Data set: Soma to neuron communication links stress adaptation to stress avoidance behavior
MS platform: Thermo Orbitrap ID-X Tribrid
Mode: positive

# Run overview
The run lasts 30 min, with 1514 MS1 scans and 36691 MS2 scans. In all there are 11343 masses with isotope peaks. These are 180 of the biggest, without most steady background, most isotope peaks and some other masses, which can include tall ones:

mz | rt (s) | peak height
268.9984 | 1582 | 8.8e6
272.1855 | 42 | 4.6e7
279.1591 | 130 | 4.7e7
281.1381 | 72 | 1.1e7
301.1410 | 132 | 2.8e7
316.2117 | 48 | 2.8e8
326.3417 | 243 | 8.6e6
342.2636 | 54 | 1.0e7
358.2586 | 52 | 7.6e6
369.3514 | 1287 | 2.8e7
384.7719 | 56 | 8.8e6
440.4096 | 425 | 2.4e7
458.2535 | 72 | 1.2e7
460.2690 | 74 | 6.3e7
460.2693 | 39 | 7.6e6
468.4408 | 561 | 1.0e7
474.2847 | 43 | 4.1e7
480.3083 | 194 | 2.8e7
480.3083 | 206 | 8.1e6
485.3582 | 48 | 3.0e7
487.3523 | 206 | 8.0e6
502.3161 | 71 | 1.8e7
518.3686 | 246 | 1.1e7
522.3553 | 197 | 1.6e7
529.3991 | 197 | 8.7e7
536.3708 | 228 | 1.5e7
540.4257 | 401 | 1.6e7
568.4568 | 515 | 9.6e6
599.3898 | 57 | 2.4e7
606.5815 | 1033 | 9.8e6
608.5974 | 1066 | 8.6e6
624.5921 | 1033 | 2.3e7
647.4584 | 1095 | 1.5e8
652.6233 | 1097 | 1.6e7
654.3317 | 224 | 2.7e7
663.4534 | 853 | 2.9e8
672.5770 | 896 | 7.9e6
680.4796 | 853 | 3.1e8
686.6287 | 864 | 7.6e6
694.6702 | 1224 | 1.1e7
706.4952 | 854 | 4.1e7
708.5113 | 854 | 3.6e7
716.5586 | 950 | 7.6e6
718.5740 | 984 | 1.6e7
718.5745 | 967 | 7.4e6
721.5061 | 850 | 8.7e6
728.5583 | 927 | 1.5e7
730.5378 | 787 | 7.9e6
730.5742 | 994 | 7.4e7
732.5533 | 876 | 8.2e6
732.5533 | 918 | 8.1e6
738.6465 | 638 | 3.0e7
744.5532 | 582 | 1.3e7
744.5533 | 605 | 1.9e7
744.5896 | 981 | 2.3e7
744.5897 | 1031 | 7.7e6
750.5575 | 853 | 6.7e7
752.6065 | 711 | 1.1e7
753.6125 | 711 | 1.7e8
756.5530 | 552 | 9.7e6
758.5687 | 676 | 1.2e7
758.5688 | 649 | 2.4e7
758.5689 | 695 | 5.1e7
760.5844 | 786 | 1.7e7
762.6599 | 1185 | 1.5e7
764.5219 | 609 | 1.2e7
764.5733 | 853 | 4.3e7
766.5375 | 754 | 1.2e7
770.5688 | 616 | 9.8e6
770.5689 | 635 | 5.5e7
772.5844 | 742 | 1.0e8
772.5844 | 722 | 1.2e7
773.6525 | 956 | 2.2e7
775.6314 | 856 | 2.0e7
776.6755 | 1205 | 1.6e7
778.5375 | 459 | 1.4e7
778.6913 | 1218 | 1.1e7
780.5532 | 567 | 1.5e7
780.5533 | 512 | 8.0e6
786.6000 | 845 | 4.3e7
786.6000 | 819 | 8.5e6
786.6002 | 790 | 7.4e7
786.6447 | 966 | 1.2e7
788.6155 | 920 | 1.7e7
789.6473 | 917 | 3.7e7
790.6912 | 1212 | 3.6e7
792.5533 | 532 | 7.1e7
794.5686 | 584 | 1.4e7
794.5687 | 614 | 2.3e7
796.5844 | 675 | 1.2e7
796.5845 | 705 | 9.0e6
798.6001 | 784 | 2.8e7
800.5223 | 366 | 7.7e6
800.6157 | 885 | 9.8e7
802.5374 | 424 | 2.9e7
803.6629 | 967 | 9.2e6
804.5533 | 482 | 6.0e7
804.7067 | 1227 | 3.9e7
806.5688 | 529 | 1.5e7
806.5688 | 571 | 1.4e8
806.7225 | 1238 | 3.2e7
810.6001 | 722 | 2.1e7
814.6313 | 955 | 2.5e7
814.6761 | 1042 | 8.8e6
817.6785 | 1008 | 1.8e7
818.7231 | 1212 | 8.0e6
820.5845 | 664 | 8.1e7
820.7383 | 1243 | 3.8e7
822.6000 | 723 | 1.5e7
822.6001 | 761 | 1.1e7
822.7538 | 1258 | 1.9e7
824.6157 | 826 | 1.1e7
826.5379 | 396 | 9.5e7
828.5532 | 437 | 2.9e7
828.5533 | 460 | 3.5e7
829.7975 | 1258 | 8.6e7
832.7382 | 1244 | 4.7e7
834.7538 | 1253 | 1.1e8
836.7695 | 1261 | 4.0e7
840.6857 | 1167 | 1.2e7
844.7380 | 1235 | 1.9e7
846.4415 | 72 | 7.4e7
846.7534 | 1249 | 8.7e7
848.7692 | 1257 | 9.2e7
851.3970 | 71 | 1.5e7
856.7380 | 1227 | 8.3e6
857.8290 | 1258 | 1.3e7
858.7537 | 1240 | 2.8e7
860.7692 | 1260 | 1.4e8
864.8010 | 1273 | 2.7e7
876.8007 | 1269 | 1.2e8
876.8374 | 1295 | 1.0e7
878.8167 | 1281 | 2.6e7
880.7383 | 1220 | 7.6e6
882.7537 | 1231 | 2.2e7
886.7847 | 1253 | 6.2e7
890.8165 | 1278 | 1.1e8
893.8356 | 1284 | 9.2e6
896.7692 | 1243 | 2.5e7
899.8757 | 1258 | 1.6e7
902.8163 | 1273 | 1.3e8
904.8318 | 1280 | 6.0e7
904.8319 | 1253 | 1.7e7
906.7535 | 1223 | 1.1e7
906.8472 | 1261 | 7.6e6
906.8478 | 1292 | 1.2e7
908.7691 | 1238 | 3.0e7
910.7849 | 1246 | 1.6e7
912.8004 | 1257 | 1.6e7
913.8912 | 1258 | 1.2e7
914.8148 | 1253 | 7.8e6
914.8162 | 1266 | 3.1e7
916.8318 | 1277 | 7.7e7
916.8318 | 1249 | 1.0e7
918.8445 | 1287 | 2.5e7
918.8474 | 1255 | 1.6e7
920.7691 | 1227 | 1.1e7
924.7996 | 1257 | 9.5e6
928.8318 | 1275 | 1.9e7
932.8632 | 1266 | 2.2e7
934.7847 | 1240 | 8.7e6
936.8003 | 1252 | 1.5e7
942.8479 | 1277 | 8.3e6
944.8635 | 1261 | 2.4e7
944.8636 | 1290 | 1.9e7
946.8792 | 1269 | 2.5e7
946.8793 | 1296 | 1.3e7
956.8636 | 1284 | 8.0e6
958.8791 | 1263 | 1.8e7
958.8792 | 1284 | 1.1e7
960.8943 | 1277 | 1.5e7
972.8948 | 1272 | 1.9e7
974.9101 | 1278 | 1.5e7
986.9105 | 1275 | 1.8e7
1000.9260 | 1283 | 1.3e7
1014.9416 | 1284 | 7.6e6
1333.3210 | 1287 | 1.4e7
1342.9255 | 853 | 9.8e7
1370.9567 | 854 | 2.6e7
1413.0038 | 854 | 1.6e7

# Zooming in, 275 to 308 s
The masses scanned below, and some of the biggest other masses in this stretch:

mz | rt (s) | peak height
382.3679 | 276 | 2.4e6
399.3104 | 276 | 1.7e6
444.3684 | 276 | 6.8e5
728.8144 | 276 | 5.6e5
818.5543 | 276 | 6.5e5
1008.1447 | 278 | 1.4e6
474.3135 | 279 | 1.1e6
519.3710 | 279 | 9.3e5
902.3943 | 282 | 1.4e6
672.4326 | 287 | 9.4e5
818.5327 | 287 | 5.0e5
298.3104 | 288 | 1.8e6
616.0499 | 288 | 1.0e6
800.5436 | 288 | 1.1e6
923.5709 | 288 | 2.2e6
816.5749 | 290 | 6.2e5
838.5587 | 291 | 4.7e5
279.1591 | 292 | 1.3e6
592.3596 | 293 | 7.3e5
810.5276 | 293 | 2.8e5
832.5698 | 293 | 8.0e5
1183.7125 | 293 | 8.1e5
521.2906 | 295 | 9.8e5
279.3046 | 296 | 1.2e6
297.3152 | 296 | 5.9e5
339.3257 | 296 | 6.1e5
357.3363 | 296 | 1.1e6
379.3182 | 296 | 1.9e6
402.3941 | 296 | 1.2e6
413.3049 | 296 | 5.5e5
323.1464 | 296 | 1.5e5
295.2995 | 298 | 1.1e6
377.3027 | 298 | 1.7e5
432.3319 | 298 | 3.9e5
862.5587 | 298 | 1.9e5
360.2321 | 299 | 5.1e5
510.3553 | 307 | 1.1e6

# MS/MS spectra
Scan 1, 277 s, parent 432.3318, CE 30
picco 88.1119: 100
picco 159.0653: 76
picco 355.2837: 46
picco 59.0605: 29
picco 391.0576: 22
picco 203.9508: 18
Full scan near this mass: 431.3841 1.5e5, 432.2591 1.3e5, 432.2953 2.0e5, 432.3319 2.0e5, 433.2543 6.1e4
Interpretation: The ion is C23H46NO6+. (p = 0.98).
Peaks: m/z 355.2837 C21H39O4+ (loss of C2H7NO2); m/z 159.0653 C7H11O4+

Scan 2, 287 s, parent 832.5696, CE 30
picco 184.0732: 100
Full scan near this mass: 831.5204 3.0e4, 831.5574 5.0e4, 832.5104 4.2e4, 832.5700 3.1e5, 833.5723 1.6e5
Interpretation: Best ion formula, uncertain: C44H83NO11P+. (p = 0.72). Class: Glycerophospholipids.
Peaks: m/z 184.0732 C5H15NO4P+
Chance of each structure for C44H82NO11P [M+H]+: p-isopgf2-pc, CCCCCCCCCCCCCCCC(=O)OCC(COP(=O)([O-])OCC[N+](C)(C)C)OC(=O)CCCC=CCC1C(O)CC(O)C1C=CC(O)CCCCC (0.10); CCCCCCCCCCCCCCCC(=O)OC(COC(=O)CCCCCCC1C(O)CC(=O)C1C=CC(O)CCCCC)COP(=O)([O-])OCC[N+](C)(C)C (0.03); not listed (0.87)

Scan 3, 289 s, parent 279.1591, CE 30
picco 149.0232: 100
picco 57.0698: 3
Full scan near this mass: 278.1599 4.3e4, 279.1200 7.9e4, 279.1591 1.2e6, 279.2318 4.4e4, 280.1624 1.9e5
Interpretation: [M+H]+ of C16H22O4; a weak lead is Dibutyl phthalate, CCCCOC(=O)c1ccccc1C(=O)OCCCC or something close to it. (p = 0.55).
Peaks: m/z 149.0232 C8H5O3+ (loss of C8H18O)

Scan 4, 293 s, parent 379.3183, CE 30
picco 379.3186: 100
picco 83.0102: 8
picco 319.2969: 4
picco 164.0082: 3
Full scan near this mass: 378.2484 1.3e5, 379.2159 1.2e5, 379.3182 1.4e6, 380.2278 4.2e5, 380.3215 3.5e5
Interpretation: Ion C22H44NaO3+, likely [M+Na]+ of C22H44O3; structure open. This ion alone may not settle the call. (p = 0.91).
Peaks: m/z 379.3186 precursor; m/z 319.2969 C20H40NaO+ (loss of C2H4O2); m/z 83.0102 C2H4NaO2+

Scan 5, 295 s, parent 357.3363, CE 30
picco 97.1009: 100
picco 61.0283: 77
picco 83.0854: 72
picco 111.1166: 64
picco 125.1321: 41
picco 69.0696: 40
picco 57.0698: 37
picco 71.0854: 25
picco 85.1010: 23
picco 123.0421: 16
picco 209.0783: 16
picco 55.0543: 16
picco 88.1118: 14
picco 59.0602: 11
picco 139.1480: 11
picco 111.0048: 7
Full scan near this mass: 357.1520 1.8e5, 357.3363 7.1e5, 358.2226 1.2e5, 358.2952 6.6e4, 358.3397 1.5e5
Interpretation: Appears at about the same time as scan 4, and the two masses fit one molecule, C22H44O3, as [M+Na]+ there and [M+H]+ here. So this ion is probably C22H45O3+.
Peaks: m/z 139.1480 C10H19+; m/z 125.1321 C9H17+; m/z 111.1166 C8H15+; m/z 97.1009 C7H13+; m/z 85.1010 C6H13+; m/z 83.0854 C6H11+; m/z 71.0854 C5H11+; m/z 69.0696 C5H9+; m/z 61.0283 C2H5O2+; m/z 57.0698 C4H9+; m/z 55.0543 C4H7+
Chance of each structure for C22H44O3 [M+H]+: 20-hydroxyicosyl acetate, CC(=O)OCCCCCCCCCCCCCCCCCCCCO (0.23); not listed (0.77)

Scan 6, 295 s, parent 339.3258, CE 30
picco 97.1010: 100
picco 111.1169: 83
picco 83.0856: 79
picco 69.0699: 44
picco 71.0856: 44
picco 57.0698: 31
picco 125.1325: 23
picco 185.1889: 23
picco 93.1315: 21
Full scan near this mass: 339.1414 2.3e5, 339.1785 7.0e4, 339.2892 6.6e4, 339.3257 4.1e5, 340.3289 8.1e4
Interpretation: The ion is C22H43O2+. (p = 1.00).
Peaks: m/z 185.1889 C12H25O+ (loss of C10H18O); m/z 125.1325 C9H17+; m/z 111.1169 C8H15+; m/z 97.1010 C7H13+; m/z 83.0856 C6H11+; m/z 71.0856 C5H11+; m/z 69.0699 C5H9+; m/z 57.0698 C4H9+

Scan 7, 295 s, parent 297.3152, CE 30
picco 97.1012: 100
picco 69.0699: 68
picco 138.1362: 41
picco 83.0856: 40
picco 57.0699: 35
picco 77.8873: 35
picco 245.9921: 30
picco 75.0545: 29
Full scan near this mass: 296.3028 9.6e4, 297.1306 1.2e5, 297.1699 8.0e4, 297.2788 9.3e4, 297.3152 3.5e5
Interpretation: Ion C20H41O+, likely [M+H]+ of C20H40O; structure open. (p = 0.91).
Peaks: m/z 97.1012 C7H13+; m/z 83.0856 C6H11+; m/z 69.0699 C5H9+; m/z 57.0699 C4H9+
Chance of each structure for C20H40O [M+H]+: phytol, CC(=CCO)CCCC(C)CCCC(C)CCCC(C)C (0.26); Isophytol, C=CC(C)(O)CCCC(C)CCCC(C)CCCC(C)C (0.10); not listed (0.64)

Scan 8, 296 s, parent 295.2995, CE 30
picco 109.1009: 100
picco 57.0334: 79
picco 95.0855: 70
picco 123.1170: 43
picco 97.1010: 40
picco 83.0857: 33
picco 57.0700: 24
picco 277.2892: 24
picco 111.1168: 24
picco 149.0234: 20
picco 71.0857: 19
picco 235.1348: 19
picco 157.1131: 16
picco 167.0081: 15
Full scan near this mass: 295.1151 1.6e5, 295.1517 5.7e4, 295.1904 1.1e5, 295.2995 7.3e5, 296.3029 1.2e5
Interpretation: The ion is C20H39O+. (p = 0.99).
Peaks: m/z 277.2892 C20H37+ (loss of H2O); m/z 123.1170 C9H15+ (loss of C11H24O); m/z 111.1168 C8H15+ (loss of C12H24O); m/z 109.1009 C8H13+ (loss of C12H26O); m/z 97.1010 C7H13+ (loss of C13H26O); m/z 95.0855 C7H11+; m/z 83.0857 C6H11+; m/z 71.0857 C5H11+; m/z 57.0700 C4H9+; m/z 57.0334 C3H5O+

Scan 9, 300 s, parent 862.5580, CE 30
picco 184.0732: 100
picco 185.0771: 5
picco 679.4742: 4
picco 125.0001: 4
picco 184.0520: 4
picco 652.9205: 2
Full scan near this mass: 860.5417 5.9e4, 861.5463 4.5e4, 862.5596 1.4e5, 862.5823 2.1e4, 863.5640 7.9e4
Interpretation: Best ion formula, uncertain: C48H81NO10P+. (p = 0.82). Class: Glycerophospholipids.
Peaks: m/z 184.0732 C5H15NO4P+
Chance of each structure for C48H80NO10P [M+H]+: CCCCCC=CCC=CCC=CC=CC(=O)CCCC(=O)OC(COC(=O)CCCCCCCCc1oc(CCCCC)c(C)c1C)COP(=O)([O-])OCC[N+](C)(C)C (0.04); CCCCCC=CCC=CCC=CC=CC(=O)CCCC(=O)OC(COC(=O)CCCCCCCCCCc1oc(CCC)c(C)c1C)COP(=O)([O-])OCC[N+](C)(C)C (0.04); CCC=CC(O)CC=CC=CCC=CCC=CCCCC(=O)OC(COC(=O)CCCCCCCCc1oc(CCCCC)c(C)c1C)COP(=O)([O-])OCC[N+](C)(C)C (0.03); CCCCCC=CCC=CCC=CC=CC(=O)CCCC(=O)OCC(COP(=O)([O-])OCC[N+](C)(C)C)OC(=O)CCCCCCCCc1oc(CCCCC)c(C)c1C (0.03); not listed (0.86)

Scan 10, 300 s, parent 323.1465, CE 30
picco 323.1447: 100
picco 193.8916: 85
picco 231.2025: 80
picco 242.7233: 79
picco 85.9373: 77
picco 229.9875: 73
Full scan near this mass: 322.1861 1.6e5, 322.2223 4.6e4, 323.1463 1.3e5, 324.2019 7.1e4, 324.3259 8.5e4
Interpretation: Best ion formula, uncertain: C15H24NaO6+. This ion alone may not settle the call. Some main peaks are unassigned, so the spectrum may be mixed. The spectrum may be mixed.

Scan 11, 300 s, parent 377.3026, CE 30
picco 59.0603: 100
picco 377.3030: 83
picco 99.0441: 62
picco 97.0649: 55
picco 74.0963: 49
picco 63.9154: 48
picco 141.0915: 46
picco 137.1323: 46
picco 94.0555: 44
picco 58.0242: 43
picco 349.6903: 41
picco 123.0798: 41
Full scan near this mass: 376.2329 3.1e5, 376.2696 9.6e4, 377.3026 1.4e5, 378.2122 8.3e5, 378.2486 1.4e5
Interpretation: The ion is C22H42NaO3+. This ion alone may not settle the call. The spectrum may be mixed.

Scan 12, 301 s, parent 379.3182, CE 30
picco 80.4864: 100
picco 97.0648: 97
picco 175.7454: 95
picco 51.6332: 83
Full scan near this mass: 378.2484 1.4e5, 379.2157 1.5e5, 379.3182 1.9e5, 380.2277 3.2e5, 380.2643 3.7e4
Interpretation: The ion is C22H44NaO3+. This ion alone may not settle the call. Some main peaks are unassigned, so the spectrum may be mixed. The spectrum may be mixed.

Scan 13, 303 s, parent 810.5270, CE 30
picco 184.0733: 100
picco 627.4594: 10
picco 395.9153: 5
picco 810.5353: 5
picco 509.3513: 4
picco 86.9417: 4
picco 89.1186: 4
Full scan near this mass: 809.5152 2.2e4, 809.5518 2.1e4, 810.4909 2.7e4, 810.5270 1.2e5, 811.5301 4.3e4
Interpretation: The ion is C42H78NNaO10P+. (p = 0.94) Class: Glycerophospholipids. This ion alone may not settle the call.

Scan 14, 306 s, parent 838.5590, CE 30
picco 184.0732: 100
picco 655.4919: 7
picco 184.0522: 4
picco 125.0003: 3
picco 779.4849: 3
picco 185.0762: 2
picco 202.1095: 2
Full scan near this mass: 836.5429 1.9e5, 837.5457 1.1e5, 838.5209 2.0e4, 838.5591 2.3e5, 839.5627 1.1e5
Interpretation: [M+H]+ of C46H80NO10P; a weak lead is CCCCCCCCC=CCC=CC=CC(O)CCCC(=O)OCC(COP(=O)([O-])OCC[N+](C)(C)C)OC(=O)CCCCCCCCc1oc(CCC)c(C)c1C or something close to it. (p = 0.51). Class: Glycerophospholipids.
Peaks: m/z 655.4919 C41H67O6+ (loss of C5H14NO4P); m/z 184.0732 C5H15NO4P+

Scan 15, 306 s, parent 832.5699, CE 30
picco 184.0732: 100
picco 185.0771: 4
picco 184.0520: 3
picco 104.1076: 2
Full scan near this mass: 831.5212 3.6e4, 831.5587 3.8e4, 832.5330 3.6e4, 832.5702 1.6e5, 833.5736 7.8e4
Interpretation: Best ion formula, uncertain: C44H83NO11P+. This scan alone may not settle the call. (p = 0.79).
Peaks: m/z 184.0732 C5H15NO4P+
Chance of each structure for C44H82NO11P [M+H]+: p-isopgf2-pc, CCCCCCCCCCCCCCCC(=O)OCC(COP(=O)([O-])OCC[N+](C)(C)C)OC(=O)CCCC=CCC1C(O)CC(O)C1C=CC(O)CCCCC (0.13); not listed (0.87)

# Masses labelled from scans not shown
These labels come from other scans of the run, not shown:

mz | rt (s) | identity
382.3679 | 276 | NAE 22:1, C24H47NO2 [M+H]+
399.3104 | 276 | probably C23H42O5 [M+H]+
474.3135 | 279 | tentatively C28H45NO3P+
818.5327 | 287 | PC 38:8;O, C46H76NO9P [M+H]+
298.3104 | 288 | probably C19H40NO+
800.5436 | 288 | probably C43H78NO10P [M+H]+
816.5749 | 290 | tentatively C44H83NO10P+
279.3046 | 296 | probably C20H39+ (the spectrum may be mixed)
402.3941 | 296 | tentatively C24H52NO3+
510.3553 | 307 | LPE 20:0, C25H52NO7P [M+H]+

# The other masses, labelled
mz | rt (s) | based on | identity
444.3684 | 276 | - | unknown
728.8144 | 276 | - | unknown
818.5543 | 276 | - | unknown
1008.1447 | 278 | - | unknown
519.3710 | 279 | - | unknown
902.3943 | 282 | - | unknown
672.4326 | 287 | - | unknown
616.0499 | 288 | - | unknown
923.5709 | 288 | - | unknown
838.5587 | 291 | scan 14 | tentatively CCCCCCCCC=CCC=CC=CC(O)CCCC(=O)OCC(COP(=O)([O-])OCC[N+](C)(C)C)OC(=O)CCCCCCCCc1oc(CCC)c(C)c1C or an isomer, C46H80NO10P [M+H]+
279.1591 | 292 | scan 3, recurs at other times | tentatively Dibutyl phthalate or an isomer, C16H22O4 [M+H]+, usually a lab contaminant (perhaps background, or a peak's tail)
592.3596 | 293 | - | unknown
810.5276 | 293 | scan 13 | probably C42H78NNaO10P+
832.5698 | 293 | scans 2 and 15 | tentatively C44H83NO11P+
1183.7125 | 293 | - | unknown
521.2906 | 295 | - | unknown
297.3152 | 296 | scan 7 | probably C20H40O [M+H]+
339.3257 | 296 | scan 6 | C22H43O2+
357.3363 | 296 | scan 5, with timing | probably [M+H]+ of the molecule that gives 379.3182 (C22H44O3)
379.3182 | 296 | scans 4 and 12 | probably C22H44O3 [M+Na]+
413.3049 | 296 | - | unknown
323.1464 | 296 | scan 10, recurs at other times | tentatively C15H24NaO6+ (the spectrum may be mixed) (perhaps background, or a peak's tail)
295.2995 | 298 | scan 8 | C20H39O+
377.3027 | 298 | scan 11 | probably C22H42NaO3+ (the spectrum may be mixed)
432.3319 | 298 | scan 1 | C23H46NO6+
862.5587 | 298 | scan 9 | tentatively C48H81NO10P+
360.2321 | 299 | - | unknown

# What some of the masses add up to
- At 296 s, 2 masses probably come from one molecule, C22H44O3: 379.3182 [M+Na]+ and 357.3363 [M+H]+.